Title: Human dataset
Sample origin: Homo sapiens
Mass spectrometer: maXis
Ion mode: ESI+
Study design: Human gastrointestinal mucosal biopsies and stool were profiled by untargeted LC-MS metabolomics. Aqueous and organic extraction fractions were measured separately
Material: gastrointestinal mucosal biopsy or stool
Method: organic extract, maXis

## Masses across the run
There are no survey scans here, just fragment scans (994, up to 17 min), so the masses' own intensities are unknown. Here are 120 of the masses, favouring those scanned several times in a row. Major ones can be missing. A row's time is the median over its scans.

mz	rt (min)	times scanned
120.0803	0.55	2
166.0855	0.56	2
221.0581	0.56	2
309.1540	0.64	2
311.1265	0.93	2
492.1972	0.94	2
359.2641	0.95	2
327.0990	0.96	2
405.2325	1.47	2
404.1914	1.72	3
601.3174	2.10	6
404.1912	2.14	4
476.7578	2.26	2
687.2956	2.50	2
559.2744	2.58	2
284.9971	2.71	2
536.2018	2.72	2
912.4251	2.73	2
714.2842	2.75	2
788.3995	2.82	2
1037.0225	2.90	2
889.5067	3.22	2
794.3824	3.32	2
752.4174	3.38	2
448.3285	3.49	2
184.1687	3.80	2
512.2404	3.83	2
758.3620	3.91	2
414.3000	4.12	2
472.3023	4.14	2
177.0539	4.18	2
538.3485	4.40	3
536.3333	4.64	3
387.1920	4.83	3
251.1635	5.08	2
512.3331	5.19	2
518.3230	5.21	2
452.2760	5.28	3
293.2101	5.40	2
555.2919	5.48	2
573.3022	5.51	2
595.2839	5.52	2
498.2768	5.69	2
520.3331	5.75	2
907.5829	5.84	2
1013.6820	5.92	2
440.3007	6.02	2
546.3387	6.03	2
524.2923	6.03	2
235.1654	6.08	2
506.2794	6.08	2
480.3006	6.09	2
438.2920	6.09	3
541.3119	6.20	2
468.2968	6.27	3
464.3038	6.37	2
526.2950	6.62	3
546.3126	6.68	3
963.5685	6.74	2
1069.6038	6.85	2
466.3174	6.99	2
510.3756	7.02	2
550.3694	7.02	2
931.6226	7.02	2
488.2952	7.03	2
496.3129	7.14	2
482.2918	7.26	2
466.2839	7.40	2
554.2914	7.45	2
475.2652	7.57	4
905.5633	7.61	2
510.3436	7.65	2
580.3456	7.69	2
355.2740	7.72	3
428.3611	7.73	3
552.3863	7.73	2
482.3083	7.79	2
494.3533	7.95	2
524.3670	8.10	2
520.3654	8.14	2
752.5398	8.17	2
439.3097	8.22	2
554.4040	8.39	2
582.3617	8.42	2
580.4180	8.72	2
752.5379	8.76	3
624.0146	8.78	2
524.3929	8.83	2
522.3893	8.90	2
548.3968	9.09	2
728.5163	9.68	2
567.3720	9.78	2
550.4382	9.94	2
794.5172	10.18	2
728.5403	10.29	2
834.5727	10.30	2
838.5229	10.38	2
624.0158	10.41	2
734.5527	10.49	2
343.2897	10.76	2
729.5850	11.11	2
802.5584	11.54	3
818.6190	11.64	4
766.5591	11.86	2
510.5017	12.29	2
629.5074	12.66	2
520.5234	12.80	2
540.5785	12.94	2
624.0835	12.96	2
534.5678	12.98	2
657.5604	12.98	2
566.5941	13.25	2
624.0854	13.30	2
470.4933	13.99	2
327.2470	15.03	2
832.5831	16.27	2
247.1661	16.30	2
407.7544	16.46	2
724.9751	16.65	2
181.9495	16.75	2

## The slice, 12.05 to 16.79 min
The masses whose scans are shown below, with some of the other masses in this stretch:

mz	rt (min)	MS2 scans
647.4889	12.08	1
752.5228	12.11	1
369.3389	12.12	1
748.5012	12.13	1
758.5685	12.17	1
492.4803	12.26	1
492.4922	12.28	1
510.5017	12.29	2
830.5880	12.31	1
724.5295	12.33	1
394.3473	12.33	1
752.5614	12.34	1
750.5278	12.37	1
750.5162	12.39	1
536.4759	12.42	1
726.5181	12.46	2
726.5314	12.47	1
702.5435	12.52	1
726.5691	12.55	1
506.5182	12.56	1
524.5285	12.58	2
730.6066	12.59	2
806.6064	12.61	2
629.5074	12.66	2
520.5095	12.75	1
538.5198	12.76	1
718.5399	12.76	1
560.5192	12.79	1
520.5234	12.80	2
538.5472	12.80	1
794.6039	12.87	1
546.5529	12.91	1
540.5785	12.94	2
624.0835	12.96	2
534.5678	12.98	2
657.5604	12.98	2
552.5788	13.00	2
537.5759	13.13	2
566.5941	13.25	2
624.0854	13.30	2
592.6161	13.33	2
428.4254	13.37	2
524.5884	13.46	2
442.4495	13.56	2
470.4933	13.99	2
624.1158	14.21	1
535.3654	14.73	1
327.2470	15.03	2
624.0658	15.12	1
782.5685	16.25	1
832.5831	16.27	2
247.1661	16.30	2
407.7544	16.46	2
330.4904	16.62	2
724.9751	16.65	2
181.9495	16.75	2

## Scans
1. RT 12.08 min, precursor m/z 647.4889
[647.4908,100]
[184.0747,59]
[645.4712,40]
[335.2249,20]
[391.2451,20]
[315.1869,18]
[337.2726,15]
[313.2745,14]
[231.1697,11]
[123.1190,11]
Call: No confident formula. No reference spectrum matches.

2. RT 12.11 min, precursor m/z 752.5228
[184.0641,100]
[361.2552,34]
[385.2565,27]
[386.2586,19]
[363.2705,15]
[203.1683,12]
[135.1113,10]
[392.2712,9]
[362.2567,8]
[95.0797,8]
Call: A weak lead: PC 32:2, C40H76NO8P, [M+Na]+. Another ion of the same compound would help confirm this.

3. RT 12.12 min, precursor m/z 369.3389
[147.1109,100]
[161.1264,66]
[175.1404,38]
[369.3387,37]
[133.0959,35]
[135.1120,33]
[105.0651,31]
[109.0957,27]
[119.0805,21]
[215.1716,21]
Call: By mass alone: 147.1109 C6H15N2O2+, 133.0959 C5H13N2O2+. No confident formula. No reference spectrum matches.

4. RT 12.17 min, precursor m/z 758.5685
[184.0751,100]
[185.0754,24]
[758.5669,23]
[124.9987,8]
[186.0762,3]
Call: A weak lead: PC 34:2, C42H80NO8P, [M+H]+.
Peak formulas, by exact mass:
  758.5669 C42H81NO8P+ precursor
  184.0751 C12H10NO+
  124.9987 C2H6O4P+

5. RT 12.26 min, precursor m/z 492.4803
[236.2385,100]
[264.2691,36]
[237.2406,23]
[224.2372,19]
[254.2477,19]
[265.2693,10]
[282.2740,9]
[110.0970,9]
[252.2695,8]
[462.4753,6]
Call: Ion formula probably C32H62NO2+. A better scan would help confirm this.

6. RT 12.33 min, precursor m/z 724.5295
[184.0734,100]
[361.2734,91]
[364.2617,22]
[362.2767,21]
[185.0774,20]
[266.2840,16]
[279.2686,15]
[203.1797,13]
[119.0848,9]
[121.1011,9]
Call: Ion formula C41H75NO7P+; adduct and structure open. Likely class: Glycerophospholipids.
Peak formulas, by exact mass:
  361.2734 C23H37O3+
  279.2686 C19H35O+
  266.2840 C18H36N+
  203.1797 C15H23+
  121.1011 C9H13+
  119.0848 C9H11+

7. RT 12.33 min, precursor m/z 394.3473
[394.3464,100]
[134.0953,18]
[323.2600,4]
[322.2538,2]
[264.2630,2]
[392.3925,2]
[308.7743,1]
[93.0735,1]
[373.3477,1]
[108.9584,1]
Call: [M+H]+ of C28H43N; best candidate, uncertain: DODPA, CC(C)(C)CC(C)(C)c1ccc(Nc2ccc(C(C)(C)CC(C)(C)C)cc2)cc1. Likely class: Benzene and substituted derivatives.
Ranked candidates for C28H43N [M+H]+:
  DODPA, CC(C)(C)CC(C)(C)c1ccc(Nc2ccc(C(C)(C)CC(C)(C)C)cc2)cc1: 0.53
  CCC(C)CC(C)(C)c1ccc(Nc2ccc(C(C)(C)CC(C)(C)C)cc2)cc1: 0.04
  something else: 0.43
Peak formulas, by exact mass:
  394.3464 C28H44N+ precursor
  322.2538 C23H32N+ loss of C5H12
  134.0953 C9H12N+

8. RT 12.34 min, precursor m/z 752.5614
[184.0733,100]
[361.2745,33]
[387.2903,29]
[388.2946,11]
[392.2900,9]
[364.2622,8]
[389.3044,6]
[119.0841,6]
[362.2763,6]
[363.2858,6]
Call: Ion formula C43H79NO7P+; adduct and structure open.
Peak formulas, by exact mass:
  389.3044 C25H41O3+
  364.2622 C25H34NO+
  363.2858 C23H39O3+
  119.0841 C9H11+

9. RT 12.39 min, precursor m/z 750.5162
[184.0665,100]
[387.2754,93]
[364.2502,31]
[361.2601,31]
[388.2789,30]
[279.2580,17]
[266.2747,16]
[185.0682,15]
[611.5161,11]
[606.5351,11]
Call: No confident formula. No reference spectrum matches.

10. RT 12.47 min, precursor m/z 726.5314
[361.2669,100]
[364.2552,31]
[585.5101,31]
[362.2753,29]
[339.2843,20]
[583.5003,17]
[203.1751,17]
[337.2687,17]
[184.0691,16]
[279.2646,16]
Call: Ion formula probably C41H75NO7P+. What was isolated is the M+2 isotope of that ion.

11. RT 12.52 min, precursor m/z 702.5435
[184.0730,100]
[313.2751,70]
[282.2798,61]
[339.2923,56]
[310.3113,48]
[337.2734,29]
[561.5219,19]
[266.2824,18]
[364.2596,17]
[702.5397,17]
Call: Ion formula probably C39H77NO7P+. Likely class: Glycerophospholipids.
Peak formulas, by exact mass:
  702.5397 C39H77NO7P+ precursor
  561.5219 C37H69O3+
  337.2734 C21H37O3+
  282.2798 C18H36NO+
  266.2824 C18H36N+

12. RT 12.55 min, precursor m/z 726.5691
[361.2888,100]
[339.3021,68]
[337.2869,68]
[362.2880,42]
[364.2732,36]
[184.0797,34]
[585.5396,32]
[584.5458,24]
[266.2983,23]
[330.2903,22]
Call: No confident formula. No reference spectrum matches.

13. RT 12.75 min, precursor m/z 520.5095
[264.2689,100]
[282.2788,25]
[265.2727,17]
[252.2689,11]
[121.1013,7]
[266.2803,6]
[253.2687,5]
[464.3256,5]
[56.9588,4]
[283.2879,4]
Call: Level 3: Cer 18:1;O2/16:0 | C34H67NO3 | [M+H-H2O]+.
Peak formulas, by exact mass:
  282.2788 C18H36NO+
  264.2689 C18H34N+
  252.2689 C17H34N+
  121.1013 C9H13+

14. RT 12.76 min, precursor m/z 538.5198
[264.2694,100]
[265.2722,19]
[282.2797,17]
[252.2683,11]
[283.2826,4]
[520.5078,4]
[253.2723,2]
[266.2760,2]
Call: Comes out with scan 13, and the two masses fit one molecule, C34H67NO3, as [M+H-H2O]+ there and [M+H]+ here. The fragments point to ceramide: Cer 18:1;O2/16:0, C34H67NO3, [M+H]+.
Peak formulas, by exact mass:
  282.2797 C18H36NO+
  252.2683 C17H34N+

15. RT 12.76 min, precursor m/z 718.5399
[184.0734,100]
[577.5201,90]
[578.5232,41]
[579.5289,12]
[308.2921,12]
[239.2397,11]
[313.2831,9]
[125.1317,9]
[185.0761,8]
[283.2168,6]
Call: Ion formula C39H77NO8P+; adduct and structure open. Likely class: Glycerophospholipids.
Peak formulas, by exact mass:
  577.5201 C37H69O4+
  308.2921 C20H38NO+
  125.1317 C9H17+

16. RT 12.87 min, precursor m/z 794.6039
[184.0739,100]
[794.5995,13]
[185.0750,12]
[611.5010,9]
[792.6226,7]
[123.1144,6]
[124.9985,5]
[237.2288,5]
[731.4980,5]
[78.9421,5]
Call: Lipid: PC O-38:5 (C46H84NO7P, [M+H]+).
Peak formulas, by exact mass:
  794.5995 C46H85NO7P+ precursor
  124.9985 C2H6O4P+

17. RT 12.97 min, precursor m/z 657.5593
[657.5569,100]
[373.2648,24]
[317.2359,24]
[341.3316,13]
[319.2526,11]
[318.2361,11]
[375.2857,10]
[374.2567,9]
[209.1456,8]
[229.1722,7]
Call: No confident formula. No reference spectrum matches.

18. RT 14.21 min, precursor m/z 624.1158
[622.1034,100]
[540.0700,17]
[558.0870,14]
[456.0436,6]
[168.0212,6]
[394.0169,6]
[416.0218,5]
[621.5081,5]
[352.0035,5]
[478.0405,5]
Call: Tentative formulas, best first: C26H26NO17+ 0.28. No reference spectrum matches.

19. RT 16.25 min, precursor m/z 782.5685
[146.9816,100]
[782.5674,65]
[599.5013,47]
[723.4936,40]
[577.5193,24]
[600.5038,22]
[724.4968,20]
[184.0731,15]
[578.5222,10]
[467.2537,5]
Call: Ion C42H82NNaO8P+, likely [M+Na]+ of C42H82NO8P; structure open. Likely class: Glycerophospholipids.
Peak formulas, by exact mass:
  782.5674 C42H82NNaO8P+ precursor
  723.4936 C39H73NaO8P+ loss of C3H9N
  467.2537 C23H41NaO6P+
  146.9816 C2H5NaO4P+

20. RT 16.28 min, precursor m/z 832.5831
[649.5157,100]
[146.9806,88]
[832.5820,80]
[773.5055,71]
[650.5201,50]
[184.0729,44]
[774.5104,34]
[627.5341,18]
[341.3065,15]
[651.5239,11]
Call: Ion formula probably C46H84NNaO8P+.
Peak formulas, by exact mass:
  832.5820 C46H84NNaO8P+ precursor
  773.5055 C43H75NaO8P+ loss of C3H9N
  627.5341 C41H71O4+
  146.9806 C2H5NaO4P+

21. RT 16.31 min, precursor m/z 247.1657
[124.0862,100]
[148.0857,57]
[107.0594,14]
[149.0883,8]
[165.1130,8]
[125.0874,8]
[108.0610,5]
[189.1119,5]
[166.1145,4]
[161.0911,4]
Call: Ion formula probably C12H19N6+.
Peak formulas, by exact mass:
  189.1119 C10H13N4+ loss of C2H6N2
  165.1130 C8H13N4+ loss of C4H6N2
  148.0857 C8H10N3+ loss of C4H9N3
  124.0862 C6H10N3+
  107.0594 C6H7N2+

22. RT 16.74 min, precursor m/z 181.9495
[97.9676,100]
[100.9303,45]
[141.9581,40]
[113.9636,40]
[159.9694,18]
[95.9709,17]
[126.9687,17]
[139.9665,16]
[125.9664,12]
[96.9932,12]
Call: Likely inorganic or metal-containing ion. A better scan would help confirm this.

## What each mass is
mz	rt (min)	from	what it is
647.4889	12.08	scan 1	unlabelled
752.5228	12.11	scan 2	tentatively PC 32:2, C40H76NO8P [M+Na]+
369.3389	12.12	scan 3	unlabelled
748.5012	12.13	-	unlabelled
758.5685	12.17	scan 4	tentatively PC 34:2, C42H80NO8P [M+H]+
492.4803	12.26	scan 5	tentatively C32H62NO2+
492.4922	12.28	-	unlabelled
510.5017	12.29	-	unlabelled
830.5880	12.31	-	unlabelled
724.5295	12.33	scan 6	C41H75NO7P+
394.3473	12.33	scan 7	tentatively DODPA, C28H43N [M+H]+, usually a lab contaminant
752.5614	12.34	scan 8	C43H79NO7P+
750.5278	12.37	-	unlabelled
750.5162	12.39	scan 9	unlabelled
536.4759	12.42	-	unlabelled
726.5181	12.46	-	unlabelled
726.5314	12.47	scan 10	perhaps an isotope peak of C41H75NO7P+
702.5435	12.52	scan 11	tentatively C39H77NO7P+
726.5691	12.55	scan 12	unlabelled
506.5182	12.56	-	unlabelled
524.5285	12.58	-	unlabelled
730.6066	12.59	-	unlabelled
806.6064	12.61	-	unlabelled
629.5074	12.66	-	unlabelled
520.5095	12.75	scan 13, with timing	probably [M+H-H2O]+ of the molecule that gives 538.5198 (Cer 18:1;O2/16:0)
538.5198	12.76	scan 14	Cer 18:1;O2/16:0, C34H67NO3 [M+H]+
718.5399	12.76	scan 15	C39H77NO8P+
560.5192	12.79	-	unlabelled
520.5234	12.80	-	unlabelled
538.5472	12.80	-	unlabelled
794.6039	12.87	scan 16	PC O-38:5, C46H84NO7P [M+H]+
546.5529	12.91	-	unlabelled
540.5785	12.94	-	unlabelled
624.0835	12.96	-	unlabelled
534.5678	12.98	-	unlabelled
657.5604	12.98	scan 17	unlabelled
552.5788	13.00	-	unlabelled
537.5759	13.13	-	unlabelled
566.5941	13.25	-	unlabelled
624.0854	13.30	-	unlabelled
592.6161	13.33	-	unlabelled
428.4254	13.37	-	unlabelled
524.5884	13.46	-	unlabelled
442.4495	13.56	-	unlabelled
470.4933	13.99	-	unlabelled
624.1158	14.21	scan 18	unlabelled
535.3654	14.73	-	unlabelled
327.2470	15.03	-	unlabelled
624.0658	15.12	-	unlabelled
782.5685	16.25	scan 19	probably C42H82NO8P [M+Na]+
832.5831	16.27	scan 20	tentatively C46H84NNaO8P+
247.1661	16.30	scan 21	tentatively C12H19N6+
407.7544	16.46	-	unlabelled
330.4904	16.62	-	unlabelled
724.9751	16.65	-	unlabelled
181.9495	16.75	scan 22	probably an inorganic or metal-containing ion

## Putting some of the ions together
- At 12.76 min, 2 masses probably come from one molecule, Cer 18:1;O2/16:0 (C34H67NO3): 538.5198 [M+H]+ and 520.5095 [M+H-H2O]+.